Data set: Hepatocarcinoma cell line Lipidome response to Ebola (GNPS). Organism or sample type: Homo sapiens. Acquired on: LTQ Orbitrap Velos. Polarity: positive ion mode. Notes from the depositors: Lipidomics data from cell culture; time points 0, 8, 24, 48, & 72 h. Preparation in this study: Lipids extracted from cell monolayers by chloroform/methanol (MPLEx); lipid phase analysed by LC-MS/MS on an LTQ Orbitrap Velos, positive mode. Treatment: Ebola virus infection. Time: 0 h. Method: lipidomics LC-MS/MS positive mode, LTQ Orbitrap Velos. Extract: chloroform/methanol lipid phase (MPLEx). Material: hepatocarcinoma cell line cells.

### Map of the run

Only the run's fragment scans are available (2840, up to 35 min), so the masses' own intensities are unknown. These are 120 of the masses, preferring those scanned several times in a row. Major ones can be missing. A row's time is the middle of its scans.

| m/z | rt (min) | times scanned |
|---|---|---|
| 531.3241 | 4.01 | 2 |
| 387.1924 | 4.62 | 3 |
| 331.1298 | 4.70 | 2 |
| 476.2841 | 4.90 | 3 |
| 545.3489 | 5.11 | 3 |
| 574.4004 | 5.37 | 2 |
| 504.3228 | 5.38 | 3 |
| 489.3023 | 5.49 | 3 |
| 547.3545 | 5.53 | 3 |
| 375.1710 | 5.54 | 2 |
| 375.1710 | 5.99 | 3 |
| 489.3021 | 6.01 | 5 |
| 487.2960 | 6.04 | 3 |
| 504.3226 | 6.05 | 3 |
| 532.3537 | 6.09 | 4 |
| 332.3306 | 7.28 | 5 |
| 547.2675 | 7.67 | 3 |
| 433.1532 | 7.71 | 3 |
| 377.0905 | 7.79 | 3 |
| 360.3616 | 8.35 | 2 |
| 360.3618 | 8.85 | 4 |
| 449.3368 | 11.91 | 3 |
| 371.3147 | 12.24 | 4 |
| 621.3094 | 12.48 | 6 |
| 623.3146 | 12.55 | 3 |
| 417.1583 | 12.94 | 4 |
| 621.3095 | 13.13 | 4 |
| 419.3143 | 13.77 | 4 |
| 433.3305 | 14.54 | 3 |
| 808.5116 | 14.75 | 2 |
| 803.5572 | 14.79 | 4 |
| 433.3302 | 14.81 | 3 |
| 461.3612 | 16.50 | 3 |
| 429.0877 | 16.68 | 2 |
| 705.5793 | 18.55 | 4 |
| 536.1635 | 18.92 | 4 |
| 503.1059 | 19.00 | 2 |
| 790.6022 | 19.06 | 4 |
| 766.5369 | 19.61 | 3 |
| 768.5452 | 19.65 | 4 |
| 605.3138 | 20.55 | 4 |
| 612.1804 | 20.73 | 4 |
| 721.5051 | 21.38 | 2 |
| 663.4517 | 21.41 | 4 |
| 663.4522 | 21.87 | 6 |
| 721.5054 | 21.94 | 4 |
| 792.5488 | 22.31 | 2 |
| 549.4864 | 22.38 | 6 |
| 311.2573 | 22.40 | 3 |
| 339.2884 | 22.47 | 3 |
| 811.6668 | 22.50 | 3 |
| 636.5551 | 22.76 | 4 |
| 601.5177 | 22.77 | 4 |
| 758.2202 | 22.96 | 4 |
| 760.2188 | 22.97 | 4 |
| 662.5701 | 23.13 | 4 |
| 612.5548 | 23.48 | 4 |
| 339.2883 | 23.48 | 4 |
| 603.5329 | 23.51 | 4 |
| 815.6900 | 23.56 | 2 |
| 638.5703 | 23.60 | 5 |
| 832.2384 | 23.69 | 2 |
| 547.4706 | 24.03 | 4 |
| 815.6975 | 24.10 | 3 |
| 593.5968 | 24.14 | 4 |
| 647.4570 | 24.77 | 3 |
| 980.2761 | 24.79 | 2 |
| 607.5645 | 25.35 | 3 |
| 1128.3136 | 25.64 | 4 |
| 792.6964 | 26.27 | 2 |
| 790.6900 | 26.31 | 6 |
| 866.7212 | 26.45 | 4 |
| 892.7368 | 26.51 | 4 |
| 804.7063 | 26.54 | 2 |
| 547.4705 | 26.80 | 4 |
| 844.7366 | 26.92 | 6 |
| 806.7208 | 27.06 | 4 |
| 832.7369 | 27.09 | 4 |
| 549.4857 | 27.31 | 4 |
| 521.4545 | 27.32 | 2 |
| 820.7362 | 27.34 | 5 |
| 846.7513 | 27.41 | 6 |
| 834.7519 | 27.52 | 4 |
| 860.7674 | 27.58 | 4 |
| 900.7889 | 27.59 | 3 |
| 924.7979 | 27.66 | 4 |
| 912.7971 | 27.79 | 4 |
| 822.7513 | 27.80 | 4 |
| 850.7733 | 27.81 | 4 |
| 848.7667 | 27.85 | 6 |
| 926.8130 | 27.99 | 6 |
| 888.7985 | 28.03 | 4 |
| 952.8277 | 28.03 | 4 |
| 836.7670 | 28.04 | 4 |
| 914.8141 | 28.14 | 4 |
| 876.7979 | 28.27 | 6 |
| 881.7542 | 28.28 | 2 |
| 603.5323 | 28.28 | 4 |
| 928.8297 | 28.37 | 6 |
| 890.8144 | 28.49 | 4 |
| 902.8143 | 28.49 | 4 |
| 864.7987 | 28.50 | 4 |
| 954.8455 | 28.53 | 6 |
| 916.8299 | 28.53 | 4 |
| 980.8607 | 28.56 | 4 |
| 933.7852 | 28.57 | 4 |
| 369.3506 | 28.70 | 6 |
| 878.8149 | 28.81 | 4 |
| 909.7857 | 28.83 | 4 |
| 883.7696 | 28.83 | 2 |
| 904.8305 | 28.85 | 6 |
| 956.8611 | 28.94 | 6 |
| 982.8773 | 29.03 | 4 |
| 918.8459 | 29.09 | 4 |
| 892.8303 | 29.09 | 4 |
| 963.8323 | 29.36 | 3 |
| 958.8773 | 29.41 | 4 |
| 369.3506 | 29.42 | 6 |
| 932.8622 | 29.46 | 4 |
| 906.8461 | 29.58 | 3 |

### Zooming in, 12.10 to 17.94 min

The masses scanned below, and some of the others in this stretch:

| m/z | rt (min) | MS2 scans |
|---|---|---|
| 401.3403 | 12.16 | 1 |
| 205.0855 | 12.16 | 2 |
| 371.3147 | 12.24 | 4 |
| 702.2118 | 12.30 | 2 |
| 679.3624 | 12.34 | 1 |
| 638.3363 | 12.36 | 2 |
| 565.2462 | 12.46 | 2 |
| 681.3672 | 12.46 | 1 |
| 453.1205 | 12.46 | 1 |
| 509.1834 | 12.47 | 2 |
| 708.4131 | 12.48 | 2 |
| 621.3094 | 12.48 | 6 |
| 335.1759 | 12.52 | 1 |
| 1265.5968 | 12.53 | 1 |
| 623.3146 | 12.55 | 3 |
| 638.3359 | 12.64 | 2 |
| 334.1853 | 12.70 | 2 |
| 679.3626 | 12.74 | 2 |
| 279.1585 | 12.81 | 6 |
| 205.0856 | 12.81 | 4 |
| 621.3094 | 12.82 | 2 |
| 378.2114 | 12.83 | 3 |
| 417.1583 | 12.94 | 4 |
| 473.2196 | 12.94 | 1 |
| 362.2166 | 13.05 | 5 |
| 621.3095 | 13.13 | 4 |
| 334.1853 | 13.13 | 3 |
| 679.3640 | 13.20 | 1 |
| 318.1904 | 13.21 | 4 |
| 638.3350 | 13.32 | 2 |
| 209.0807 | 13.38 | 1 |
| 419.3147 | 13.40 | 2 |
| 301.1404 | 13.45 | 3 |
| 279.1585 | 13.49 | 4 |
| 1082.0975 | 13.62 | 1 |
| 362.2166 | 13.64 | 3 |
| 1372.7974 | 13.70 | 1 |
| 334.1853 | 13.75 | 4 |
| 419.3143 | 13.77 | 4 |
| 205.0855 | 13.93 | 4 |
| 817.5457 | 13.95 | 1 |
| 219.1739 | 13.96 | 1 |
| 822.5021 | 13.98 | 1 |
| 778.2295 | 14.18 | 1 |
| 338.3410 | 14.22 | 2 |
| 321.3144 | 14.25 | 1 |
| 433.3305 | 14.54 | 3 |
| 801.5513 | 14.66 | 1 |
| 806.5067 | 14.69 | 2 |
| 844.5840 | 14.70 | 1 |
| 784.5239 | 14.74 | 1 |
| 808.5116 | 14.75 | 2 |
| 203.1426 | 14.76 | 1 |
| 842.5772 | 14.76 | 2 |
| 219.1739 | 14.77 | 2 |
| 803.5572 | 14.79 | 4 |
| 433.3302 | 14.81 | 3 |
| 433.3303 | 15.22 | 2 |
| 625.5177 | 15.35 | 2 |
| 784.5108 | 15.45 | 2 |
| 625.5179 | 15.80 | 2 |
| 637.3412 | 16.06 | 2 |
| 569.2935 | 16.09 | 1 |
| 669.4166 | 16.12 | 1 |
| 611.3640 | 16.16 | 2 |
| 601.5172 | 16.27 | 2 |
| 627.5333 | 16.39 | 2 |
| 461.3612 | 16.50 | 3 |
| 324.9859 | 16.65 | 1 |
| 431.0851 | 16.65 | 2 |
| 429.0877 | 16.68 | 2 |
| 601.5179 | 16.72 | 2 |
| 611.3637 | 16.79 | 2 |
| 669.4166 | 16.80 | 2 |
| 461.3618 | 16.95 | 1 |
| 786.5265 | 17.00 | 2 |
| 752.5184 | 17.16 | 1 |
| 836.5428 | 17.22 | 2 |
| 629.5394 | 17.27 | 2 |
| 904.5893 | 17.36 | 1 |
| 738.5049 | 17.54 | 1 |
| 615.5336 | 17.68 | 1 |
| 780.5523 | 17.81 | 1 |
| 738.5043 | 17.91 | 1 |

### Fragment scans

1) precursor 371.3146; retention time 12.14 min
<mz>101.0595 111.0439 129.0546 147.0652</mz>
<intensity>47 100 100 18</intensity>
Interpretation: [M+H]+ of C22H42O4, probably Di(2-ethylhexyl) adipate, CCCCC(CC)COC(=O)CCCCC(=O)OCC(CC)CCCC.
Chance of each structure for C22H42O4 [M+H]+:
  Di(2-ethylhexyl) adipate, CCCCC(CC)COC(=O)CCCCC(=O)OCC(CC)CCCC, p=76%
  Dioctyl adipate, CCCCCCCCOC(=O)CCCCC(=O)OCCCCCCCC, p=7%
  not listed, p=17%
Peaks:
  m/z 147.0652 C6H11O4+
  m/z 129.0546 C6H9O3+
  m/z 111.0439 C6H7O2+
  m/z 101.0595 C5H9O2+

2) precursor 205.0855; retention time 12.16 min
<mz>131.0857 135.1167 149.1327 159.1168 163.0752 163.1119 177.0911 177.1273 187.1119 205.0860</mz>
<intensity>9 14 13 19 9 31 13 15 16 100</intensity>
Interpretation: Best ion formula, uncertain: C12H13O3+. A better scan would help confirm this.

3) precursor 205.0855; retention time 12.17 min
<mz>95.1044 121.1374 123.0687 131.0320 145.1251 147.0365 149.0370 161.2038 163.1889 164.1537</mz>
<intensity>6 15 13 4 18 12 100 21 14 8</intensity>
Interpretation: Best ion formula, uncertain: C12H13O3+. A better scan would help confirm this. Much of the strong signal is not assigned to this ion.

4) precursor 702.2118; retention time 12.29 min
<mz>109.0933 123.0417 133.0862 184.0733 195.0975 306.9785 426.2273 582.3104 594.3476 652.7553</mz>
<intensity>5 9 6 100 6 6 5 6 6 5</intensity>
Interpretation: Likely siloxane background ion. A better scan would help confirm this.

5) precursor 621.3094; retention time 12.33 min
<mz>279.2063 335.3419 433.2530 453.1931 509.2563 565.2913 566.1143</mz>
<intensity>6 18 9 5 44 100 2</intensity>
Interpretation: Ion formula C33H51O7P2+; adduct and structure open. A better scan would help confirm this. Much of the strong signal is not assigned to this ion.

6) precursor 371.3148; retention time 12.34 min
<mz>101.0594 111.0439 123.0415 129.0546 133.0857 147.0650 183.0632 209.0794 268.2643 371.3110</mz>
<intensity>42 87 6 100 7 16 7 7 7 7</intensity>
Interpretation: Tentatively Di(2-ethylhexyl) adipate, CCCCC(CC)COC(=O)CCCCC(=O)OCC(CC)CCCC (C22H42O4, [M+H]+).
Chance of each structure for C22H42O4 [M+H]+:
  Di(2-ethylhexyl) adipate, CCCCC(CC)COC(=O)CCCCC(=O)OCC(CC)CCCC, p=67%
  Dioctyl adipate, CCCCCCCCOC(=O)CCCCC(=O)OCCCCCCCC, p=11%
  not listed, p=22%
Peaks:
  m/z 371.3110 C22H43O4+ precursor
  m/z 147.0650 C6H11O4+
  m/z 129.0546 C6H9O3+
  m/z 111.0439 C6H7O2+
  m/z 101.0594 C5H9O2+

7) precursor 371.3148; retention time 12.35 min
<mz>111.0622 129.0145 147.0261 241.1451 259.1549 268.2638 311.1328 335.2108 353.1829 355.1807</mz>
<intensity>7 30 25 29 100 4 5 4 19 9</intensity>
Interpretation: Ion formula C22H43O4+; adduct and structure open. A better scan would help confirm this. Much of the strong signal is not assigned to this ion.

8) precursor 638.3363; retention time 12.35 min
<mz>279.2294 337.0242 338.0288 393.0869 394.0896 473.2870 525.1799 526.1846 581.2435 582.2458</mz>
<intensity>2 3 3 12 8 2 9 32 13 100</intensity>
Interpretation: Best ion formula, uncertain: C33H54NO7P2+. Another ion of the same compound would help confirm this. Much of the strong signal is not assigned to this ion.

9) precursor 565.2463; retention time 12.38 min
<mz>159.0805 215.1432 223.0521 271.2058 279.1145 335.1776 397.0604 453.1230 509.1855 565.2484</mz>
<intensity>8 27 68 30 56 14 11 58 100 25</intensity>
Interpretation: Best ion formula, uncertain: C29H43O7P2+.
Peaks:
  m/z 565.2484 C29H43O7P2+ precursor
  m/z 509.1855 C25H35O7P2+
  m/z 453.1230 C21H27O7P2+
  m/z 397.0604 C17H19O7P2+
  m/z 335.1776 C19H28O3P+
  m/z 279.1145 C15H20O3P+
  m/z 271.2058 C19H27O+
  m/z 223.0521 C11H12O3P+
  m/z 215.1432 C15H19O+
  m/z 159.0805 C11H11O+

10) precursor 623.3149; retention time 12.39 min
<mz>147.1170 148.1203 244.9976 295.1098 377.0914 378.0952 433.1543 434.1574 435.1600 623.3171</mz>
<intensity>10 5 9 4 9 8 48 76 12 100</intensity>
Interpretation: Best ion formula, uncertain: C33H51O7P2+. The selected precursor is its M+2 isotope peak.

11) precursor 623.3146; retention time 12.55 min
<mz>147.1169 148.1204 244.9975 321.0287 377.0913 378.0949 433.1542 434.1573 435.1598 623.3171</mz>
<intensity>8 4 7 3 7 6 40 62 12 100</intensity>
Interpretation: Best ion formula, uncertain: C33H51O7P2+. The selected precursor is its M+2 isotope peak.

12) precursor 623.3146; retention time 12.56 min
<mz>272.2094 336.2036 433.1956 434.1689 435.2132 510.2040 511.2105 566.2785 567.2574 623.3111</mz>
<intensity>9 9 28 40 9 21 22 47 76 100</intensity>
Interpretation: Best ion formula, uncertain: C33H51O7P2+. The selected precursor is its M+2 isotope peak.

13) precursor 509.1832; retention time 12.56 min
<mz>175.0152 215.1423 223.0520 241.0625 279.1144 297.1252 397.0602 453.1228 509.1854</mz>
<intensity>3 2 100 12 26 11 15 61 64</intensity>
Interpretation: Likely metal adduct ion.

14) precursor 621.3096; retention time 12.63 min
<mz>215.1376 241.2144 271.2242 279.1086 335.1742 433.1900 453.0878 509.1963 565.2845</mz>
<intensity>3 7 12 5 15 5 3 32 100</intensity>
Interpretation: Likely formula C33H50O7P2 ([M+H]+, ion C33H51O7P2+). A better scan would help confirm this.
Chance of each structure for C33H50O7P2 [M+H]+:
  CC(C)(C)c1ccc(OP2OCC3(CO2)COP(=O)(Oc2ccc(C(C)(C)C)cc2C(C)(C)C)OC3)c(C(C)(C)C)c1, p=29%
  CC(C)(C)c1ccc(OP2(=O)OCC3(CO2)COP(=O)(c2ccc(C(C)(C)C)cc2C(C)(C)C)OC3)c(C(C)(C)C)c1 (in silico), p=3%
  not listed, p=68%
Peaks:
  m/z 565.2845 C30H47O6P2+
  m/z 433.1900 C20H35O6P2+
  m/z 335.1742 C12H33O6P2+

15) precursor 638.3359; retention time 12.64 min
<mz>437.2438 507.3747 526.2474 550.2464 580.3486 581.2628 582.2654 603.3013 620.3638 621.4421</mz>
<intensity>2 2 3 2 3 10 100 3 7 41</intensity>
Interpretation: Best ion formula, uncertain: C33H54NO7P2+. Another ion of the same compound would help confirm this. Much of the strong signal is not assigned to this ion.

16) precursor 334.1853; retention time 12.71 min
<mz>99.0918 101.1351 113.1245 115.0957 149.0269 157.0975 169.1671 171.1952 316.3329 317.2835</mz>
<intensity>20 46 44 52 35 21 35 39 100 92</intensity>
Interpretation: Best ion formula, uncertain: C15H28NO7+. A better scan would help confirm this. Much of the strong signal is not assigned to this ion.

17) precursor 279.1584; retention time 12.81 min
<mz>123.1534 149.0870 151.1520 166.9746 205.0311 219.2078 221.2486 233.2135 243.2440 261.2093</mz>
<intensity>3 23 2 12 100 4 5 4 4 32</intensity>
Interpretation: Ion formula C16H23O4+; adduct and structure open. A better scan would help confirm this. Much of the strong signal is not assigned to this ion.

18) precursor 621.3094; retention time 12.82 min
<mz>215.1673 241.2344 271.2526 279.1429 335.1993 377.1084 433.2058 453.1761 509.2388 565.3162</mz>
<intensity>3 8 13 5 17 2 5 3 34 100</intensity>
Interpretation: Ion formula C33H51O7P2+; adduct and structure open. A better scan would help confirm this.

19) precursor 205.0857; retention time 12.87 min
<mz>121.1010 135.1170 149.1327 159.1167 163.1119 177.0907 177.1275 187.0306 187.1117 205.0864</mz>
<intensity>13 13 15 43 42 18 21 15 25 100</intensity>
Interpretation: Best ion formula, uncertain: C12H13O3+. A better scan would help confirm this.

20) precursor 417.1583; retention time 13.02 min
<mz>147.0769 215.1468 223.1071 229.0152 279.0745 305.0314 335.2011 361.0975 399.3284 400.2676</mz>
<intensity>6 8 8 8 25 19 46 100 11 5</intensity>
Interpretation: Best ion formula, uncertain: C19H31O6P2+. A better scan would help confirm this.

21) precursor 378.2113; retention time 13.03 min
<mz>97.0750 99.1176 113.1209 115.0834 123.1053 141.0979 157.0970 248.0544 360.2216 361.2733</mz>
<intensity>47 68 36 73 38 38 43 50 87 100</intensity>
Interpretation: Fragments with one fitting formula: 157.0970 C7H13N2O2+.

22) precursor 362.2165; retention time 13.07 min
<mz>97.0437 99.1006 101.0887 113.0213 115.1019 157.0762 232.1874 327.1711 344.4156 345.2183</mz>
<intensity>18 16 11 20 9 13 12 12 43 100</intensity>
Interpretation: Ion formula C17H32NO7+; adduct and structure open. A better scan would help confirm this. Much of the strong signal is not assigned to this ion.

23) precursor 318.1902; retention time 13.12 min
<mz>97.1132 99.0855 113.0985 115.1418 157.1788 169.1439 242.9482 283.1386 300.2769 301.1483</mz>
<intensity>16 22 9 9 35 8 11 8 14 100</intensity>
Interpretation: Ion formula C15H28NO6+; adduct and structure open. A better scan would help confirm this. Much of the strong signal is not assigned to this ion.

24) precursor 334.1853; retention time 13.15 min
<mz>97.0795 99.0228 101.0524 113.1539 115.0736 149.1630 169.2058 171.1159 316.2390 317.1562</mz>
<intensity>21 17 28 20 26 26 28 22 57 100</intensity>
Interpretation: Ion formula C15H28NO7+; adduct and structure open. A better scan would help confirm this. Much of the strong signal is not assigned to this ion.

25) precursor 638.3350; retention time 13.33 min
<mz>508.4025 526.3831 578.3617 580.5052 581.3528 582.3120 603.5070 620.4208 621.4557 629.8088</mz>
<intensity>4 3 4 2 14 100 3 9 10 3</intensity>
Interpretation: Best ion formula, uncertain: C33H54NO7P2+. Another ion of the same compound would help confirm this.
Peaks:
  m/z 582.3120 C30H50NO6P2+

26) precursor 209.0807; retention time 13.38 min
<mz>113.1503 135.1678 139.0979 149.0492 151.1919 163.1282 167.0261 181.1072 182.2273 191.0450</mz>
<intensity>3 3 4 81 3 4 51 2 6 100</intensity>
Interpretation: Likely siloxane background ion.

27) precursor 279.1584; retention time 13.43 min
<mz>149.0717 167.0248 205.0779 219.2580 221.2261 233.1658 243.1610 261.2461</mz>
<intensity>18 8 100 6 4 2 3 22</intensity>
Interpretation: Ion formula C16H23O4+; adduct and structure open. A better scan would help confirm this. Much of the strong signal is not assigned to this ion.

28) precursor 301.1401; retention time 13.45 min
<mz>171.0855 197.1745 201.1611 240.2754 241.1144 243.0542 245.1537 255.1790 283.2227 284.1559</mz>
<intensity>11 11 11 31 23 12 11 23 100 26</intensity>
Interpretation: Best ion formula, uncertain: C16H22NaO4+. A better scan would help confirm this.

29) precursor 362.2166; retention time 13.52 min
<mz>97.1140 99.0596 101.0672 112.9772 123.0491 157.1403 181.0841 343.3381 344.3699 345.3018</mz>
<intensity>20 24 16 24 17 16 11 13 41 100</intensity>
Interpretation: Ion formula C17H32NO7+; adduct and structure open. A better scan would help confirm this. Much of the strong signal is not assigned to this ion.

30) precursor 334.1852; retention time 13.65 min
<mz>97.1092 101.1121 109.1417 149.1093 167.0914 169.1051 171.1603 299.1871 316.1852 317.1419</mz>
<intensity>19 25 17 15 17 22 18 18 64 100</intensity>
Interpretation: Fragments with one fitting formula: 171.1603 C8H19N4+, 167.0914 C6H15O5+.

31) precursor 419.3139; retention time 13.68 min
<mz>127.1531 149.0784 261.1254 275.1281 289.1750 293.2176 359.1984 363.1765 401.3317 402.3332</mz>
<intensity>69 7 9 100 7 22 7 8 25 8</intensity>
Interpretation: Best ion formula, uncertain: C26H43O4+. A better scan would help confirm this. Much of the strong signal is not assigned to this ion.

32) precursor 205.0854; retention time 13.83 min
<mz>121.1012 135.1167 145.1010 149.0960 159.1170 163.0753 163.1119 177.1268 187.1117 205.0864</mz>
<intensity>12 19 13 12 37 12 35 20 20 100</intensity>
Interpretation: Best ion formula, uncertain: C12H13O3+. A better scan would help confirm this.

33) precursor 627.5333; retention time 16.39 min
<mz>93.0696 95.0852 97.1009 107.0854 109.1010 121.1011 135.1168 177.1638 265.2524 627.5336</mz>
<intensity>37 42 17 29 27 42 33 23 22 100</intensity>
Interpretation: Likely formula C41H72O5 ([M+H-H2O]+, ion C41H71O4+). Class: Glycerolipids.
Peaks:
  m/z 627.5336 C41H71O4+ precursor
  m/z 265.2524 C18H33O+
  m/z 177.1638 C13H21+
  m/z 135.1168 C10H15+
  m/z 121.1011 C9H13+
  m/z 109.1010 C8H13+
  m/z 107.0854 C8H11+
  m/z 97.1009 C7H13+
  m/z 95.0852 C7H11+
  m/z 93.0696 C7H9+

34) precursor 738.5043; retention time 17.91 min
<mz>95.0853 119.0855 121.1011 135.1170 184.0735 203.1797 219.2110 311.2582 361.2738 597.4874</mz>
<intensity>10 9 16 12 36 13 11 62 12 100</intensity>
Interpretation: Ion formula C41H73NO8P+; adduct and structure open.
Peaks:
  m/z 597.4874 C39H65O4+
  m/z 361.2738 C23H37O3+
  m/z 311.2582 C19H35O3+
  m/z 219.2110 C16H27+
  m/z 203.1797 C15H23+
  m/z 184.0735 C5H15NO4P+
  m/z 135.1170 C10H15+
  m/z 121.1011 C9H13+
  m/z 119.0855 C9H11+
  m/z 95.0853 C7H11+

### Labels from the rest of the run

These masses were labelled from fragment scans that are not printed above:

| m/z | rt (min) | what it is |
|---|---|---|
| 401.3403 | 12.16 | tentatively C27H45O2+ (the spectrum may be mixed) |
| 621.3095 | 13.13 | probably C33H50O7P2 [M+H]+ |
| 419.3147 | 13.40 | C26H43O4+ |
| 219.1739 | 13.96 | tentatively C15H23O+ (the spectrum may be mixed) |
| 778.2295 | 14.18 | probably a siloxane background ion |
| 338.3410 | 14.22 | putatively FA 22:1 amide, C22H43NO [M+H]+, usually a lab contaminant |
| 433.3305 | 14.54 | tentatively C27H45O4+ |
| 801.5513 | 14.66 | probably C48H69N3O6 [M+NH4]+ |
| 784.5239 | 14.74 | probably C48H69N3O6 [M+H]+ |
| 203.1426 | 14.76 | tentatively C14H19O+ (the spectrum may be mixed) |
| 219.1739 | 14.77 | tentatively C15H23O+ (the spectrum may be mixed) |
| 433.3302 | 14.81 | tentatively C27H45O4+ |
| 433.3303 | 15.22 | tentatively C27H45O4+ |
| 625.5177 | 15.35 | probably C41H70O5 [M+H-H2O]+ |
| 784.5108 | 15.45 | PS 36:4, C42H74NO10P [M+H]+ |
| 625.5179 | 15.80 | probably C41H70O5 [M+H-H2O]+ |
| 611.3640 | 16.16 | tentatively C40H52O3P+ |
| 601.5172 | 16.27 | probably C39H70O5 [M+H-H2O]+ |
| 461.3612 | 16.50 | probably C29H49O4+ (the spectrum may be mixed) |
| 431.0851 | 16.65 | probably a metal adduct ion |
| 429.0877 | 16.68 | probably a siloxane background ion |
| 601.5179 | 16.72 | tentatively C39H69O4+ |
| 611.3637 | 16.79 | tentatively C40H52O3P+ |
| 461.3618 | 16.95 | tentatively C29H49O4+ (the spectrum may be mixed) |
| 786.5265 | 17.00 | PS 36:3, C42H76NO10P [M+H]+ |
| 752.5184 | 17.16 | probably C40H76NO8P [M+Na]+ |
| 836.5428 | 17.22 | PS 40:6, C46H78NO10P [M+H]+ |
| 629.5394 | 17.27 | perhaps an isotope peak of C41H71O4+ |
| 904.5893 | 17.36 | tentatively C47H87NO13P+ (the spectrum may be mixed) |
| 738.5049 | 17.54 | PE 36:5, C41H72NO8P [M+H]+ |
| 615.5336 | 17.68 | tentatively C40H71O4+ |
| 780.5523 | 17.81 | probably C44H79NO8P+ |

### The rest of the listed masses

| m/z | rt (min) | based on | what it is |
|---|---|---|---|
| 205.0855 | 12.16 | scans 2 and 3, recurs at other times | tentatively C12H13O3+ (perhaps background, or a peak's tail) |
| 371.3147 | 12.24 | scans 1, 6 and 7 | likely Di(2-ethylhexyl) adipate, C22H42O4 [M+H]+, usually a lab contaminant |
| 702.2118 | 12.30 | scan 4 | probably a siloxane background ion |
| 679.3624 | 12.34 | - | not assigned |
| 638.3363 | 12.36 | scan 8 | tentatively C33H54NO7P2+ (the spectrum may be mixed) |
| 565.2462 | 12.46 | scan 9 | tentatively C29H43O7P2+ |
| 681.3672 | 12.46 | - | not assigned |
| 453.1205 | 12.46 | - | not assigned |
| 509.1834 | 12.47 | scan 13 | probably a metal adduct ion |
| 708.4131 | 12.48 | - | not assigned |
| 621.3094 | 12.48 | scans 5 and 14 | probably C33H50O7P2 [M+H]+ |
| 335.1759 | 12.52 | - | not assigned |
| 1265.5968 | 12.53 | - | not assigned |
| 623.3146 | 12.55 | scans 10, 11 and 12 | perhaps an isotope peak of C33H51O7P2+ |
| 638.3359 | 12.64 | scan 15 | tentatively C33H54NO7P2+ (the spectrum may be mixed) |
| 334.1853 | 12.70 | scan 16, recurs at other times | tentatively C15H28NO7+ (the spectrum may be mixed) (perhaps background, or a peak's tail) |
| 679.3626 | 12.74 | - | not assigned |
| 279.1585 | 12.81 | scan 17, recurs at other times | probably C16H23O4+ (the spectrum may be mixed) (perhaps background, or a peak's tail) |
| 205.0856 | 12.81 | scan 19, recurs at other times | tentatively C12H13O3+ (perhaps background, or a peak's tail) |
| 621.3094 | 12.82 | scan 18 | probably C33H51O7P2+ |
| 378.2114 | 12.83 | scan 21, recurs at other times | not assigned (perhaps background, or a peak's tail) |
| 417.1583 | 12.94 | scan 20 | tentatively C19H31O6P2+ |
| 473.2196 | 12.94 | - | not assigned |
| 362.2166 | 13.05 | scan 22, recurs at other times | probably C17H32NO7+ (the spectrum may be mixed) (perhaps background, or a peak's tail) |
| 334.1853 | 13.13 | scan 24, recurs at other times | probably C15H28NO7+ (the spectrum may be mixed) (perhaps background, or a peak's tail) |
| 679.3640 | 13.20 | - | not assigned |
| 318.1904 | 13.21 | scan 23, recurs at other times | probably C15H28NO6+ (the spectrum may be mixed) (perhaps background, or a peak's tail) |
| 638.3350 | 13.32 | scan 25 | tentatively C33H54NO7P2+ |
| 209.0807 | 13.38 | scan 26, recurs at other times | probably a siloxane background ion (perhaps background, or a peak's tail) |
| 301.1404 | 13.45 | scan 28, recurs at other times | tentatively C16H22NaO4+ (perhaps background, or a peak's tail) |
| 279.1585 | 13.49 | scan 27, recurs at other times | probably C16H23O4+ (the spectrum may be mixed) (perhaps background, or a peak's tail) |
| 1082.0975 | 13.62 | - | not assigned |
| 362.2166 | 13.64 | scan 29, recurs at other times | probably C17H32NO7+ (the spectrum may be mixed) (perhaps background, or a peak's tail) |
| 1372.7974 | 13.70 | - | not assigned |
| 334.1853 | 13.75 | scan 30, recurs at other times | not assigned (perhaps background, or a peak's tail) |
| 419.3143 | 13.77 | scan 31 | tentatively C26H43O4+ (the spectrum may be mixed) |
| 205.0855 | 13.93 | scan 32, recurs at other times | tentatively C12H13O3+ (perhaps background, or a peak's tail) |
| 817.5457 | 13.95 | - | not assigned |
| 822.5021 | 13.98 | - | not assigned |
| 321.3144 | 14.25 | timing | probably [M+H-NH3]+ of the molecule that gives 338.3410 (putatively FA 22:1 amide), usually a lab contaminant |
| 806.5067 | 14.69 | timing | probably [M+Na]+ of the molecule that gives 784.5239 (C48H69N3O6) |
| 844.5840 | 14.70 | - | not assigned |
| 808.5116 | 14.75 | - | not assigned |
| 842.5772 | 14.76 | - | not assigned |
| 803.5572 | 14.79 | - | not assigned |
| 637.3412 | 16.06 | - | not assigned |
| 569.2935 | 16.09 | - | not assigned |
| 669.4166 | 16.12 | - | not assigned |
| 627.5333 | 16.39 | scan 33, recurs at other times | probably C41H72O5 [M+H-H2O]+ (perhaps background, or a peak's tail) |
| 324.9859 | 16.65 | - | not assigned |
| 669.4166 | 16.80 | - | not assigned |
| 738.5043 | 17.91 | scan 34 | C41H73NO8P+ |

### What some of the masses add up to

- At 14.22 min, 2 masses probably come from one molecule, putatively FA 22:1 amide (C22H43NO), usually a lab contaminant: 338.3410 [M+H]+ and 321.3144 [M+H-NH3]+.
- At 14.74 min, 2 masses probably come from one molecule, C48H69N3O6: 784.5239 [M+H]+ and 806.5067 [M+Na]+.